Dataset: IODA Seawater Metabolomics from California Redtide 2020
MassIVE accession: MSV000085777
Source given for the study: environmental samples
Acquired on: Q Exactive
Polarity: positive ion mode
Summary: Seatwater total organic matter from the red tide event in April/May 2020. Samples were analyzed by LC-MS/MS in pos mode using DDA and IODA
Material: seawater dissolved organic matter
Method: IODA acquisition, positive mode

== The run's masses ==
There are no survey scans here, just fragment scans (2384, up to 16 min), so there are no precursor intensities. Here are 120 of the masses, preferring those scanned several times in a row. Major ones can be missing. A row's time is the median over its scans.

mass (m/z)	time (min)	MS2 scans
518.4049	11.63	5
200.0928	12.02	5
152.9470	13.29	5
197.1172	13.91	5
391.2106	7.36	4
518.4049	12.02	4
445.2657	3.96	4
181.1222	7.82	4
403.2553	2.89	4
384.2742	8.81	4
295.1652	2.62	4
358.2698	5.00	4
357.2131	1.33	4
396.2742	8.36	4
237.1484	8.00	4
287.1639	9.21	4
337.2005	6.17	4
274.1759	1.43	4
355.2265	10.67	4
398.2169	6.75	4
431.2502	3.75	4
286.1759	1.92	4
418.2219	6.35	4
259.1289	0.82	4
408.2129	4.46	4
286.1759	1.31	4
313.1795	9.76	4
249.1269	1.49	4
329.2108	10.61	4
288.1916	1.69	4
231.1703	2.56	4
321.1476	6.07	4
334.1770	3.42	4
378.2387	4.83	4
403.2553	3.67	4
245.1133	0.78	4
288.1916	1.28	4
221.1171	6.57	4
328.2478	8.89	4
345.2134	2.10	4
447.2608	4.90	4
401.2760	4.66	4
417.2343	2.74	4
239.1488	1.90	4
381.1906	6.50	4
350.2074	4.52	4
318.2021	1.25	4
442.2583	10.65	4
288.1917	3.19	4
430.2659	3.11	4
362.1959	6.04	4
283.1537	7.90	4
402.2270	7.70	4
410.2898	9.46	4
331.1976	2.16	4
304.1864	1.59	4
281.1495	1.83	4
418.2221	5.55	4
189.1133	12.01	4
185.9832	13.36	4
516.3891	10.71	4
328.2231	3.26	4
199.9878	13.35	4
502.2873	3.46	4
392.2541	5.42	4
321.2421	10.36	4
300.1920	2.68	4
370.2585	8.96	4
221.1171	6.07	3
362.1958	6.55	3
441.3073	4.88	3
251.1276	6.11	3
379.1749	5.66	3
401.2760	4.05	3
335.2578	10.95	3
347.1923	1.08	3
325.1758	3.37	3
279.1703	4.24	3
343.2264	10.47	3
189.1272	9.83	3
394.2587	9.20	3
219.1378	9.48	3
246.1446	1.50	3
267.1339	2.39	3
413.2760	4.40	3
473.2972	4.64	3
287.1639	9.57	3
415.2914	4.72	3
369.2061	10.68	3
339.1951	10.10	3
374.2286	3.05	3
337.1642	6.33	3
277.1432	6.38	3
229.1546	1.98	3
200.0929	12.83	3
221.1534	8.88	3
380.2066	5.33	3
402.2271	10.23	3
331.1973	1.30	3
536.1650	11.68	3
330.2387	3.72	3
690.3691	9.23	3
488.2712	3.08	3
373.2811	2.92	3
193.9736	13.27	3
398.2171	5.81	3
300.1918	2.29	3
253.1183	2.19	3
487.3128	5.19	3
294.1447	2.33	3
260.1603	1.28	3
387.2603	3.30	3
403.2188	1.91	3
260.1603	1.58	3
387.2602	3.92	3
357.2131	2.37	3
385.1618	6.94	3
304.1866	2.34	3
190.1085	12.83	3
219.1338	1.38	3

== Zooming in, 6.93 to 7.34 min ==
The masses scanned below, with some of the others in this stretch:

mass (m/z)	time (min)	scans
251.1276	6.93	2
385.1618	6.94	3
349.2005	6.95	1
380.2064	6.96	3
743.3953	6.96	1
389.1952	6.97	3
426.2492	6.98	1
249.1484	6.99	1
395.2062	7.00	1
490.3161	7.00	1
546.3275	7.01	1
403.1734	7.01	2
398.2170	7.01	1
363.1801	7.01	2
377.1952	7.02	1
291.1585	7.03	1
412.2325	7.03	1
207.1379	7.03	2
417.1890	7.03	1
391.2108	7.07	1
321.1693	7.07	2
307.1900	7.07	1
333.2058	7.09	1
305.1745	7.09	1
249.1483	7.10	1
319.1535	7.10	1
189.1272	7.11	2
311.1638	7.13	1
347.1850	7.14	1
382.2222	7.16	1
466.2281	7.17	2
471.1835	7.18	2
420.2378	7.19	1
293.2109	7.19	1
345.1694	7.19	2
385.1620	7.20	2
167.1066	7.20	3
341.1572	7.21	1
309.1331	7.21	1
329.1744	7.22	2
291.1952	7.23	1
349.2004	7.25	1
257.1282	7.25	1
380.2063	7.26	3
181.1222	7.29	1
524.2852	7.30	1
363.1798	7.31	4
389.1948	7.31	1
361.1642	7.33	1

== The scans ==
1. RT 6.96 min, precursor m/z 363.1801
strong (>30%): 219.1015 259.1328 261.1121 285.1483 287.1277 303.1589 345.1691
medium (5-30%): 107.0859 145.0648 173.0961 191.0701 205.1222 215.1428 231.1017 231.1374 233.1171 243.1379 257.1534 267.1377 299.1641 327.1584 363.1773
Ion formula C20H27O6+; adduct and structure open.
Fragment ions: 363.1773 precursor; 345.1691 C20H25O5+ (H2O lost); 303.1589 C18H23O4+ (C2H4O2 lost); 299.1641 C19H23O3+ (CH2O2 + H2O lost); 287.1277 C17H19O4+ (C3H8O2 lost); 285.1483 C18H21O3+ (C2H6O3 lost); 267.1377 C18H19O2+; 261.1121 C15H17O4+; 259.1328 C16H19O3+; 257.1534 C17H21O2+; 243.1379 C16H19O2+; 233.1171 C14H17O3+; 231.1374 C15H19O2+; 231.1017 C14H15O3+; 219.1015 C13H15O3+; 215.1428 C15H19O+; 205.1222 C13H17O2+; 191.0701 C11H11O3+; 173.0961 C12H13O+; 145.0648 C10H9O+; 107.0859 C8H11+

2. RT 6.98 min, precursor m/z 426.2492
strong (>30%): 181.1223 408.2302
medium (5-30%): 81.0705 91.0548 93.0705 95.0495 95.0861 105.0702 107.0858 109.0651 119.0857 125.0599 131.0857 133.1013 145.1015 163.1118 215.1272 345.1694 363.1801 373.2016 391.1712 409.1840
Small ions: 163.1118 C11H15O+, 131.0857 C10H11+, 125.0599 C7H9O2+, 119.0857 C9H11+, 109.0651 C7H9O+, 107.0858 C8H11+, 105.0702 C8H9+, 95.0861 C7H11+, 95.0495 C6H7O+, 93.0705 C7H9+, 91.0548 C7H7+, 81.0705 C6H9+.

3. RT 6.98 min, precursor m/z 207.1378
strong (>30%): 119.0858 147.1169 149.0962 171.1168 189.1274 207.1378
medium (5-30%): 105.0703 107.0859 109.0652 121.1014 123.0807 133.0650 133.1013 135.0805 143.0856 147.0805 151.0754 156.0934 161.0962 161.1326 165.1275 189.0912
Ion C13H19O2+, likely [M+H]+ of C13H18O2; structure open.
Fragment ions: 207.1378 precursor; 189.1274 C13H17O+ (H2O lost); 171.1168 C13H15+ (2 H2O lost); 165.1275 C11H17O+ (C2H2O lost); 161.1326 C12H17+ (CH2O2 lost); 161.0962 C11H13O+ (C2H6O lost); 156.0934 C12H12+•; 151.0754 C9H11O2+ (C4H8 lost); 149.0962 C10H13O+ (C3H6O lost); 147.1169 C11H15+ (C2H4O2 lost); 143.0856 C11H11+; 135.0805 C9H11O+ (C4H8O lost); 133.0650 C9H9O+ (C4H10O lost); 123.0807 C8H11O+ (C5H8O lost); 119.0858 C9H11+ (C4H8O2 lost); 109.0652 C7H9O+ (C6H10O lost); 107.0859 C8H11+; 105.0703 C8H9+

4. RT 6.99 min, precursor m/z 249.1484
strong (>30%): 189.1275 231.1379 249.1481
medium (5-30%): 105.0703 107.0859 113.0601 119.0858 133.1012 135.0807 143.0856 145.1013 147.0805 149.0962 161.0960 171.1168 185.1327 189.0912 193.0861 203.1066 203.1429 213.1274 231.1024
Ion C15H21O3+, likely [M+H]+ of C15H20O3; structure open. Likely class: Prenol lipids.
Fragment ions: 249.1481 precursor; 231.1379 C15H19O2+ (H2O lost); 213.1274 C15H17O+ (2 H2O lost); 203.1429 C14H19O+ (CH2O2 lost); 203.1066 C13H15O2+ (C2H6O lost); 193.0861 C11H13O3+ (C4H8 lost); 189.1275 C13H17O+ (C2H4O2 lost); 189.0912 C12H13O2+ (C3H8O lost); 185.1327 C14H17+ (CH2O2 + H2O lost); 171.1168 C13H15+ (C2H6O3 lost); 161.0960 C11H13O+ (C4H8O2 lost); 149.0962 C10H13O+; 143.0856 C11H11+; 135.0807 C9H11O+; 119.0858 C9H11+; 113.0601 C6H9O2+; 107.0859 C8H11+; 105.0703 C8H9+

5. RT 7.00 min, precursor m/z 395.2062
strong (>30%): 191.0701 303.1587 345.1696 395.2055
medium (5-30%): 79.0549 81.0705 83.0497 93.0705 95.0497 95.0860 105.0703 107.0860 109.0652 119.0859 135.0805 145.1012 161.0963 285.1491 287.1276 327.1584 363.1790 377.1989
Ion formula C21H31O7+; adduct and structure open.
Fragment ions: 395.2055 precursor; 345.1696 C20H25O5+; 303.1587 C18H23O4+ (C3H8O3 lost); 285.1491 C18H21O3+; 191.0701 C11H11O3+; 161.0963 C11H13O+; 135.0805 C9H11O+; 119.0859 C9H11+; 109.0652 C7H9O+; 107.0860 C8H11+; 105.0703 C8H9+; 95.0860 C7H11+; 95.0497 C6H7O+; 93.0705 C7H9+; 83.0497 C5H7O+; 81.0705 C6H9+; 79.0549 C6H7+

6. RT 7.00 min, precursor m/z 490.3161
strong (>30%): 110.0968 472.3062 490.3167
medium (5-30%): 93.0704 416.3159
Ion formula C28H44NO6+; adduct and structure open.
Fragment ions: 490.3167 precursor; 472.3062 C28H42NO5+ (H2O lost); 416.3159 C26H42NO3+ (C2H2O3 lost); 110.0968 C7H12N+; 93.0704 C7H9+

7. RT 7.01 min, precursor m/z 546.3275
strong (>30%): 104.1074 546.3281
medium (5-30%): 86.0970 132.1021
Level 4: C27H47NO10 | [M+H]+.
Fragment ions: 546.3281 precursor; 132.1021 C6H14NO2+; 104.1074 C5H14NO+; 86.0970 C5H12N+

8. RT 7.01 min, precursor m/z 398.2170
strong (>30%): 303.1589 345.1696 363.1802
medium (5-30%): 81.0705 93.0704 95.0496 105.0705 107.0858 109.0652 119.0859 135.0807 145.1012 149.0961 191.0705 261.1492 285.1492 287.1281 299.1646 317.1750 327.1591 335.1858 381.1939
Ion C20H32NO7+, likely [M+NH4]+ of C20H28O7; structure open.
Fragment ions: 363.1802 C20H27O6+ (H2O + NH3 lost); 345.1696 C20H25O5+ (2 H2O + NH3 lost); 335.1858 C19H27O5+ (CH5NO2 lost); 327.1591 C20H23O4+; 317.1750 C19H25O4+; 303.1589 C18H23O4+; 299.1646 C19H23O3+; 287.1281 C17H19O4+; 285.1492 C18H21O3+; 261.1492 C16H21O3+; 191.0705 C11H11O3+; 149.0961 C10H13O+; 135.0807 C9H11O+; 119.0859 C9H11+; 109.0652 C7H9O+; 107.0858 C8H11+; 105.0705 C8H9+; 95.0496 C6H7O+; 93.0704 C7H9+; 81.0705 C6H9+

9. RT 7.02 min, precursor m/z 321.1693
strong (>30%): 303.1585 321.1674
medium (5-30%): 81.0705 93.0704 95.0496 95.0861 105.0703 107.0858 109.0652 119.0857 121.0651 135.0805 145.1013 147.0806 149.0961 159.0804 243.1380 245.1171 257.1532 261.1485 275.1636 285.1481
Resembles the [M+H-H2O]+ spectrum of artemisinin (CC1CCC2C(C)C(=O)OC3OC4(C)CCC1C32OO4, m/z 265.1434); the precursor differs by +C3H4O. 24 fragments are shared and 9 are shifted. Ion formula C18H25O5+. Treat the relationship as a lead only.
Fragment ions: 321.1674 precursor; 303.1585 C18H23O4+ (H2O lost); 285.1481 C18H21O3+ (2 H2O lost); 261.1485 C16H21O3+ (C2H4O2 lost); 257.1532 C17H21O2+ (CH2O2 + H2O lost); 245.1171 C15H17O3+ (C3H8O2 lost); 243.1380 C16H19O2+ (C2H6O3 lost); 159.0804 C11H11O+; 149.0961 C10H13O+; 135.0805 C9H11O+; 121.0651 C8H9O+; 119.0857 C9H11+; 109.0652 C7H9O+; 107.0858 C8H11+; 105.0703 C8H9+; 95.0861 C7H11+; 95.0496 C6H7O+; 93.0704 C7H9+; 81.0705 C6H9+

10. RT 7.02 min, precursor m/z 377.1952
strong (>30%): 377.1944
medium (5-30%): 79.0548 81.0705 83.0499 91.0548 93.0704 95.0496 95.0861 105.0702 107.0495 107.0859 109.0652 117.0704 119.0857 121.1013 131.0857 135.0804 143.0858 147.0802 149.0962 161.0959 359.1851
Ion formula C21H29O6+; adduct and structure open.
Fragment ions: 377.1944 precursor; 359.1851 C21H27O5+ (H2O lost); 161.0959 C11H13O+; 149.0962 C10H13O+; 143.0858 C11H11+; 135.0804 C9H11O+; 131.0857 C10H11+; 119.0857 C9H11+; 117.0704 C9H9+; 109.0652 C7H9O+; 107.0859 C8H11+; 107.0495 C7H7O+; 105.0702 C8H9+; 95.0861 C7H11+; 95.0496 C6H7O+; 93.0704 C7H9+; 91.0548 C7H7+; 83.0499 C5H7O+; 81.0705 C6H9+; 79.0548 C6H7+

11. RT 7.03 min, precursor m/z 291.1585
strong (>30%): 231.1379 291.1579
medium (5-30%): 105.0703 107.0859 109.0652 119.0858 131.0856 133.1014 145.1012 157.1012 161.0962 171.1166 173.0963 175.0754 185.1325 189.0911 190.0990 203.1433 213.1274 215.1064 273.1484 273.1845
Ion formula C17H23O4+; adduct and structure open.
Fragment ions: 291.1579 precursor; 273.1484 C17H21O3+ (H2O lost); 231.1379 C15H19O2+ (C2H4O2 lost); 215.1064 C14H15O2+ (C3H8O2 lost); 213.1274 C15H17O+ (C2H6O3 lost); 203.1433 C14H19O+ (C3H4O3 lost); 190.0990 C12H14O2+•; 189.0911 C12H13O2+; 185.1325 C14H17+; 175.0754 C11H11O2+; 173.0963 C12H13O+; 171.1166 C13H15+; 161.0962 C11H13O+; 157.1012 C12H13+; 131.0856 C10H11+; 119.0858 C9H11+; 109.0652 C7H9O+; 107.0859 C8H11+; 105.0703 C8H9+

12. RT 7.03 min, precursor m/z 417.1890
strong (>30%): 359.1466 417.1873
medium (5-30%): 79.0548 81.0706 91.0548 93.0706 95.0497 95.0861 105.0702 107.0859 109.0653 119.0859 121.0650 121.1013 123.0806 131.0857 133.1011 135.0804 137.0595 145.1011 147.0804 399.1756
Best ion formula, uncertain: C21H30NaO7+. This ion alone may not settle the call.
Fragment ions: 417.1873 precursor; 359.1466 C18H24NaO6+ (C3H6O lost); 137.0595 C8H9O2+; 135.0804 C9H11O+; 131.0857 C10H11+; 123.0806 C8H11O+; 121.0650 C8H9O+; 119.0859 C9H11+; 109.0653 C7H9O+; 107.0859 C8H11+; 105.0702 C8H9+; 95.0861 C7H11+; 95.0497 C6H7O+; 93.0706 C7H9+; 91.0548 C7H7+; 81.0706 C6H9+; 79.0548 C6H7+

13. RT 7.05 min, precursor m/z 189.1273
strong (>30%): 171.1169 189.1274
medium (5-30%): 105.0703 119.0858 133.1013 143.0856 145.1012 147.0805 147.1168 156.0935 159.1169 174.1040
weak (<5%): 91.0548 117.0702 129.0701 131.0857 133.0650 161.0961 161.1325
Ion formula C13H17O+; adduct and structure open.
Fragment ions: 189.1274 precursor; 174.1040 C12H14O+•; 171.1169 C13H15+ (H2O lost); 161.1325 C12H17+ (CO lost); 161.0961 C11H13O+ (C2H4 lost); 159.1169 C12H15+ (CH2O lost); 156.0935 C12H12+•; 147.1168 C11H15+ (C2H2O lost); 143.0856 C11H11+ (C2H6O lost); 133.0650 C9H9O+ (C4H8 lost); 131.0857 C10H11+ (C3H6O lost); 129.0701 C10H9+ (C3H8O lost); 119.0858 C9H11+ (C4H6O lost); 117.0702 C9H9+ (C4H8O lost); 105.0703 C8H9+ (C5H8O lost); 91.0548 C7H7+ (C6H10O lost)

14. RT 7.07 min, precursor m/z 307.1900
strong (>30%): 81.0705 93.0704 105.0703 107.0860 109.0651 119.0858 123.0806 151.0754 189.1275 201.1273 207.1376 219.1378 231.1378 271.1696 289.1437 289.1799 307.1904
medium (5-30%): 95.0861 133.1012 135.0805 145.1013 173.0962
Ion formula C18H27O4+; adduct and structure open.
Fragment ions: 307.1904 precursor; 289.1799 C18H25O3+ (H2O lost); 271.1696 C18H23O2+ (2 H2O lost); 231.1378 C15H19O2+ (C3H8O2 lost); 219.1378 C14H19O2+ (C4H8O2 lost); 207.1376 C13H19O2+; 201.1273 C14H17O+; 189.1275 C13H17O+; 173.0962 C12H13O+; 151.0754 C9H11O2+; 135.0805 C9H11O+; 123.0806 C8H11O+; 119.0858 C9H11+; 109.0651 C7H9O+; 107.0860 C8H11+; 105.0703 C8H9+; 95.0861 C7H11+; 93.0704 C7H9+; 81.0705 C6H9+

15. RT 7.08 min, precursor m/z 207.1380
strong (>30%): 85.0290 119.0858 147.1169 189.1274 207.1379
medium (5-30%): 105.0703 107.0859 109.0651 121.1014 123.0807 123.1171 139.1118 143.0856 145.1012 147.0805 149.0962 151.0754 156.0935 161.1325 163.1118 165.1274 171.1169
Ion formula C13H19O2+; adduct and structure open.
Fragment ions: 207.1379 precursor; 189.1274 C13H17O+ (H2O lost); 171.1169 C13H15+ (2 H2O lost); 165.1274 C11H17O+ (C2H2O lost); 163.1118 C11H15O+ (C2H4O lost); 161.1325 C12H17+ (CH2O2 lost); 156.0935 C12H12+•; 151.0754 C9H11O2+ (C4H8 lost); 149.0962 C10H13O+ (C3H6O lost); 147.1169 C11H15+ (C2H4O2 lost); 143.0856 C11H11+; 139.1118 C9H15O+ (C4H4O lost); 123.1171 C9H15+ (C4H4O2 lost); 123.0807 C8H11O+ (C5H8O lost); 119.0858 C9H11+ (C4H8O2 lost); 109.0651 C7H9O+ (C6H10O lost); 107.0859 C8H11+; 105.0703 C8H9+; 85.0290 C4H5O2+

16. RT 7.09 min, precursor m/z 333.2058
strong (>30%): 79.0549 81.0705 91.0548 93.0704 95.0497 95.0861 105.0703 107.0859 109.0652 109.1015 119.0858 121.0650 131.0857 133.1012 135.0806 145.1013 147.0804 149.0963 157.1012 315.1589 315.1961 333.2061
Ion formula C20H29O4+; adduct and structure open.
Fragment ions: 333.2061 precursor; 315.1961 C20H27O3+ (H2O lost); 157.1012 C12H13+; 149.0963 C10H13O+; 135.0806 C9H11O+; 131.0857 C10H11+; 121.0650 C8H9O+; 119.0858 C9H11+; 109.1015 C8H13+; 109.0652 C7H9O+; 107.0859 C8H11+; 105.0703 C8H9+; 95.0861 C7H11+; 95.0497 C6H7O+; 93.0704 C7H9+; 91.0548 C7H7+; 81.0705 C6H9+; 79.0549 C6H7+

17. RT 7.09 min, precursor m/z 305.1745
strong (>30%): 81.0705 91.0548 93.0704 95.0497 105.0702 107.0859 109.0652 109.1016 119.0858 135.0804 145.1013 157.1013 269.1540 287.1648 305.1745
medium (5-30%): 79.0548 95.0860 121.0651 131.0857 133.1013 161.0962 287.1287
Ion formula C18H25O4+; adduct and structure open.
Fragment ions: 305.1745 precursor; 287.1648 C18H23O3+ (H2O lost); 269.1540 C18H21O2+ (2 H2O lost); 161.0962 C11H13O+; 157.1013 C12H13+; 135.0804 C9H11O+; 131.0857 C10H11+; 121.0651 C8H9O+; 119.0858 C9H11+; 109.1016 C8H13+; 109.0652 C7H9O+; 107.0859 C8H11+; 105.0702 C8H9+; 95.0860 C7H11+; 95.0497 C6H7O+; 93.0704 C7H9+; 91.0548 C7H7+; 81.0705 C6H9+; 79.0548 C6H7+

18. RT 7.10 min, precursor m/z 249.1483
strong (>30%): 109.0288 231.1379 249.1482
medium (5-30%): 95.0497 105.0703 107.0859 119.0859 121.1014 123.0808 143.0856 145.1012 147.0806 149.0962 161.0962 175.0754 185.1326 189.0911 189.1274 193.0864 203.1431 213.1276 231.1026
Ion formula C15H21O3+; adduct and structure open.
Fragment ions: 249.1482 precursor; 231.1379 C15H19O2+ (H2O lost); 213.1276 C15H17O+ (2 H2O lost); 203.1431 C14H19O+ (CH2O2 lost); 193.0864 C11H13O3+ (C4H8 lost); 189.1274 C13H17O+ (C2H4O2 lost); 189.0911 C12H13O2+ (C3H8O lost); 185.1326 C14H17+ (CH2O2 + H2O lost); 175.0754 C11H11O2+ (C4H10O lost); 161.0962 C11H13O+ (C4H8O2 lost); 149.0962 C10H13O+; 143.0856 C11H11+; 123.0808 C8H11O+; 119.0859 C9H11+; 109.0288 C6H5O2+; 107.0859 C8H11+; 105.0703 C8H9+; 95.0497 C6H7O+

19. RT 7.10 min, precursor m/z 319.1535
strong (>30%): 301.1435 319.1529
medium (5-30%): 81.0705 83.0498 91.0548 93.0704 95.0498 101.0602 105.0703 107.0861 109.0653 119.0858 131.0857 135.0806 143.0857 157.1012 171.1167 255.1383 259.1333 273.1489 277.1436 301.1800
Ion formula C18H23O5+; adduct and structure open.
Fragment ions: 319.1529 precursor; 301.1435 C18H21O4+ (H2O lost); 277.1436 C16H21O4+ (C2H2O lost); 273.1489 C17H21O3+ (CH2O2 lost); 259.1333 C16H19O3+ (C2H4O2 lost); 255.1383 C17H19O2+ (CH2O2 + H2O lost); 171.1167 C13H15+; 157.1012 C12H13+; 143.0857 C11H11+; 135.0806 C9H11O+; 131.0857 C10H11+; 119.0858 C9H11+; 109.0653 C7H9O+; 107.0861 C8H11+; 105.0703 C8H9+; 101.0602 C5H9O2+; 95.0498 C6H7O+; 93.0704 C7H9+; 91.0548 C7H7+; 83.0498 C5H7O+; 81.0705 C6H9+

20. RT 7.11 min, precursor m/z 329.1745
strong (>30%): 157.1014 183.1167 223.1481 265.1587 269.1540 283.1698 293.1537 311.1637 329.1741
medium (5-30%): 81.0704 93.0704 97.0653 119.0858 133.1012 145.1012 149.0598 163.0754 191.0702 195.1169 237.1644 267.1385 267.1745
Ion formula C20H25O4+; adduct and structure open.
Fragment ions: 329.1741 precursor; 311.1637 C20H23O3+ (H2O lost); 293.1537 C20H21O2+ (2 H2O lost); 283.1698 C19H23O2+ (CH2O2 lost); 269.1540 C18H21O2+ (C2H4O2 lost); 267.1745 C19H23O+ (CH2O3 lost); 267.1385 C18H19O2+ (C2H6O2 lost); 265.1587 C19H21O+ (CH2O2 + H2O lost); 237.1644 C18H21+ (C2H4O4 lost); 223.1481 C17H19+; 195.1169 C15H15+; 191.0702 C11H11O3+; 183.1167 C14H15+; 163.0754 C10H11O2+; 157.1014 C12H13+; 149.0598 C9H9O2+; 119.0858 C9H11+; 97.0653 C6H9O+; 93.0704 C7H9+; 81.0704 C6H9+

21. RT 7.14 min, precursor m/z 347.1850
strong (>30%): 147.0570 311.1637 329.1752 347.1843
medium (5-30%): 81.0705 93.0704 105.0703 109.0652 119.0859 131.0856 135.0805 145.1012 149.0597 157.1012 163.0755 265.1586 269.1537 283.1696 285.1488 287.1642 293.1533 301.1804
Ion formula C20H27O5+; adduct and structure open.
Fragment ions: 347.1843 precursor; 329.1752 C20H25O4+ (H2O lost); 311.1637 C20H23O3+ (2 H2O lost); 301.1804 C19H25O3+ (CH2O2 lost); 293.1533 C20H21O2+ (3 H2O lost); 287.1642 C18H23O3+ (C2H4O2 lost); 285.1488 C18H21O3+ (C2H6O2 lost); 283.1696 C19H23O2+ (CH2O2 + H2O lost); 269.1537 C18H21O2+ (C2H6O3 lost); 265.1586 C19H21O+; 163.0755 C10H11O2+; 157.1012 C12H13+; 149.0597 C9H9O2+; 135.0805 C9H11O+; 131.0856 C10H11+; 119.0859 C9H11+; 109.0652 C7H9O+; 105.0703 C8H9+; 93.0704 C7H9+; 81.0705 C6H9+

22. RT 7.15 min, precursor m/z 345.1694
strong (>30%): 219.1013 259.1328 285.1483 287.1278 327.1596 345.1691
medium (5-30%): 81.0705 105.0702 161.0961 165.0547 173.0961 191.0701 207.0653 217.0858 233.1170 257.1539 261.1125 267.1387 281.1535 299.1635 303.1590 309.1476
Ion formula C20H25O5+; adduct and structure open.
Fragment ions: 345.1691 precursor; 327.1596 C20H23O4+ (H2O lost); 303.1590 C18H23O4+ (C2H2O lost); 287.1278 C17H19O4+ (C3H6O lost); 285.1483 C18H21O3+ (C2H4O2 lost); 281.1535 C19H21O2+ (CH2O2 + H2O lost); 267.1387 C18H19O2+ (C2H6O3 lost); 261.1125 C15H17O4+ (C5H8O lost); 259.1328 C16H19O3+ (C4H6O2 lost); 257.1539 C17H21O2+ (C3H4O3 lost); 233.1170 C14H17O3+; 219.1013 C13H15O3+; 217.0858 C13H13O3+; 207.0653 C11H11O4+; 191.0701 C11H11O3+; 173.0961 C12H13O+; 165.0547 C9H9O3+; 161.0961 C11H13O+; 105.0702 C8H9+; 81.0705 C6H9+

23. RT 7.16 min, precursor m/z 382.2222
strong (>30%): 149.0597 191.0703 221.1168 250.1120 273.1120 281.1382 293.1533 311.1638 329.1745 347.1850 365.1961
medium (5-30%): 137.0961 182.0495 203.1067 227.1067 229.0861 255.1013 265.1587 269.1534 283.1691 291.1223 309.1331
Ion C20H32NO6+, likely [M+NH4]+ of C20H28O6; structure open.
Fragment ions: 365.1961 C20H29O6+ (NH3 lost); 347.1850 C20H27O5+ (H2O + NH3 lost); 329.1745 C20H25O4+ (2 H2O + NH3 lost); 311.1638 C20H23O3+; 309.1331 C16H21O6+ (C4H11N lost); 293.1533 C20H21O2+; 283.1691 C19H23O2+; 281.1382 C15H21O5+; 269.1534 C18H21O2+; 265.1587 C19H21O+; 221.1168 C13H17O3+; 203.1067 C13H15O2+; 191.0703 C11H11O3+; 149.0597 C9H9O2+; 137.0961 C9H13O+

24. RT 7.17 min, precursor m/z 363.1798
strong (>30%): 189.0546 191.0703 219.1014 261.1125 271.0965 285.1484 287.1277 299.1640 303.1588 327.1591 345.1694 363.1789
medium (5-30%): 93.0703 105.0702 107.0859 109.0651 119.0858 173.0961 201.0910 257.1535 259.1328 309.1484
Ion formula C20H27O6+; adduct and structure open.
Fragment ions: 363.1789 precursor; 345.1694 C20H25O5+ (H2O lost); 327.1591 C20H23O4+ (2 H2O lost); 309.1484 C20H21O3+ (3 H2O lost); 303.1588 C18H23O4+ (C2H4O2 lost); 299.1640 C19H23O3+ (CH2O2 + H2O lost); 287.1277 C17H19O4+ (C3H8O2 lost); 285.1484 C18H21O3+ (C2H6O3 lost); 261.1125 C15H17O4+; 259.1328 C16H19O3+; 257.1535 C17H21O2+; 219.1014 C13H15O3+; 201.0910 C13H13O2+; 191.0703 C11H11O3+; 189.0546 C11H9O3+; 173.0961 C12H13O+; 119.0858 C9H11+; 109.0651 C7H9O+; 107.0859 C8H11+; 105.0702 C8H9+; 93.0703 C7H9+

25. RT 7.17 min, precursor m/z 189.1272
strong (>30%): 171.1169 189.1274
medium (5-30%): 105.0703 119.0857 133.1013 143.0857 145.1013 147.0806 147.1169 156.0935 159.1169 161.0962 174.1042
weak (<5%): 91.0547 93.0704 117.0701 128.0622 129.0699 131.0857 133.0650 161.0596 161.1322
Ion formula C13H17O+; adduct and structure open.
Fragment ions: 189.1274 precursor; 174.1042 C12H14O+•; 171.1169 C13H15+ (H2O lost); 161.1322 C12H17+ (CO lost); 161.0962 C11H13O+ (C2H4 lost); 159.1169 C12H15+ (CH2O lost); 156.0935 C12H12+•; 147.1169 C11H15+ (C2H2O lost); 143.0857 C11H11+ (C2H6O lost); 133.0650 C9H9O+ (C4H8 lost); 131.0857 C10H11+ (C3H6O lost); 129.0699 C10H9+ (C3H8O lost); 119.0857 C9H11+ (C4H6O lost); 117.0701 C9H9+ (C4H8O lost); 105.0703 C8H9+ (C5H8O lost); 93.0704 C7H9+ (C6H8O lost); 91.0547 C7H7+ (C6H10O lost)

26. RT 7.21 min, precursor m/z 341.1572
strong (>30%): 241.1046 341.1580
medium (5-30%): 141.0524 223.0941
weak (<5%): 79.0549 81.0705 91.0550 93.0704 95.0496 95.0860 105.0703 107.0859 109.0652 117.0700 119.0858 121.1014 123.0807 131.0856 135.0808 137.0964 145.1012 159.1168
Best ion formula, uncertain: C15H26NaO7+. The call may need more than this one scan.
Fragment ions: 341.1580 precursor; 241.1046 C10H18NaO5+; 223.0941 C10H16NaO4+; 159.1168 C12H15+; 141.0524 C5H10NaO3+; 137.0964 C9H13O+; 135.0808 C9H11O+; 131.0856 C10H11+; 123.0807 C8H11O+; 119.0858 C9H11+; 117.0700 C9H9+; 109.0652 C7H9O+; 107.0859 C8H11+; 105.0703 C8H9+; 95.0860 C7H11+; 95.0496 C6H7O+; 93.0704 C7H9+; 91.0550 C7H7+; 81.0705 C6H9+; 79.0549 C6H7+

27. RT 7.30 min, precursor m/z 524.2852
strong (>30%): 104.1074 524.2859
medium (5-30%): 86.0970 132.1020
Tentative formulas, best first: C27H42NO9+ 0.88. Small ions: 132.1020 C6H14NO2+, 104.1074 C5H14NO+, 86.0970 C5H12N+. Possible markers: 104.1074 (choline).

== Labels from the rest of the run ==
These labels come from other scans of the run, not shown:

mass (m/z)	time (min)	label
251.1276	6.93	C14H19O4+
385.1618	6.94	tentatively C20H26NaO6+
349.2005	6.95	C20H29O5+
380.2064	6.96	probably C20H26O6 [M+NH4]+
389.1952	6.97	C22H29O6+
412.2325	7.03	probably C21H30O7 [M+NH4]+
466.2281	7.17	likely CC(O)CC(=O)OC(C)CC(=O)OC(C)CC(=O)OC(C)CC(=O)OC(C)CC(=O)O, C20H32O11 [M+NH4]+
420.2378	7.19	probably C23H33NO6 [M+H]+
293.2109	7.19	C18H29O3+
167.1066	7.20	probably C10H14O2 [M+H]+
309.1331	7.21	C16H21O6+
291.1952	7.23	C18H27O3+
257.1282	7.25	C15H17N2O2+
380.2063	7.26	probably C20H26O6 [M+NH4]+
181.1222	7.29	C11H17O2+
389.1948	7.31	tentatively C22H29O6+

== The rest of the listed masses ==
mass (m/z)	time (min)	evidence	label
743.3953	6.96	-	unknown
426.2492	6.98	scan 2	unknown
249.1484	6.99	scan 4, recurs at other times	probably C15H20O3 [M+H]+ (perhaps background, or a peak's tail)
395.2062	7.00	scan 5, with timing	probably [M+H]+ of the molecule that gives 412.2325 (C21H30O7)
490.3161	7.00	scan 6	C28H44NO6+
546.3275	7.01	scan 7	probably C27H47NO10 [M+H]+
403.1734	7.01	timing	probably [M+Na]+ of the molecule that gives 398.2170 (C20H28O7)
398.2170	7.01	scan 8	probably C20H28O7 [M+NH4]+
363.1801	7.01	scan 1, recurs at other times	C20H27O6+ (perhaps background, or a peak's tail)
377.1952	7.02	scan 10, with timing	probably [M+H-H2O]+ of the molecule that gives 412.2325 (C21H30O7)
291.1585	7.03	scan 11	C17H23O4+
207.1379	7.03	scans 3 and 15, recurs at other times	probably C13H18O2 [M+H]+ (perhaps background, or a peak's tail)
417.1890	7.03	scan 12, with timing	probably [M+Na]+ of the molecule that gives 412.2325 (C21H30O7)
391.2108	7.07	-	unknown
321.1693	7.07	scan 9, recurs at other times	C18H25O5+ (perhaps background, or a peak's tail)
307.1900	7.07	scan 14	C18H27O4+
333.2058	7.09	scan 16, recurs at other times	C20H29O4+ (perhaps background, or a peak's tail)
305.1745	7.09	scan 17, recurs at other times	C18H25O4+ (perhaps background, or a peak's tail)
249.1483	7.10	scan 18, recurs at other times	C15H21O3+ (perhaps background, or a peak's tail)
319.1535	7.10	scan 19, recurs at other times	C18H23O5+ (perhaps background, or a peak's tail)
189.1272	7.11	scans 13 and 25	C13H17O+
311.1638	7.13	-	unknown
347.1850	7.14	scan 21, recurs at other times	C20H27O5+ (perhaps background, or a peak's tail)
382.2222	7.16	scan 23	probably C20H28O6 [M+NH4]+
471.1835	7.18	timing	probably [M+Na]+ of the molecule that gives 466.2281 (C20H32O11)
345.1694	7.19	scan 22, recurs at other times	C20H25O5+ (perhaps background, or a peak's tail)
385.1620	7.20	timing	probably [M+Na]+ of the molecule that gives 380.2063 (C20H26O6)
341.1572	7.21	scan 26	tentatively C15H26NaO7+
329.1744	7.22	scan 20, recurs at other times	C20H25O4+ (perhaps background, or a peak's tail)
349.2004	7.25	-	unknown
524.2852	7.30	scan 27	unknown
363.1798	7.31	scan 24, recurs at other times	C20H27O6+ (perhaps background, or a peak's tail)
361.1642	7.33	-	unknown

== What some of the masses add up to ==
- At 7.01 min, 2 masses probably come from one molecule, C20H28O7: 398.2170 [M+NH4]+ and 403.1734 [M+Na]+.
- At 7.03 min, 4 masses probably come from one molecule, C21H30O7: 412.2325 [M+NH4]+, 395.2062 [M+H]+, 417.1890 [M+Na]+ and 377.1952 [M+H-H2O]+.
- At 7.17 min, 2 masses probably come from one molecule, likely CC(O)CC(=O)OC(C)CC(=O)OC(C)CC(=O)OC(C)CC(=O)OC(C)CC(=O)O (C20H32O11): 466.2281 [M+NH4]+ and 471.1835 [M+Na]+.
- At 7.26 min, 2 masses probably come from one molecule, C20H26O6: 380.2063 [M+NH4]+ and 385.1620 [M+Na]+.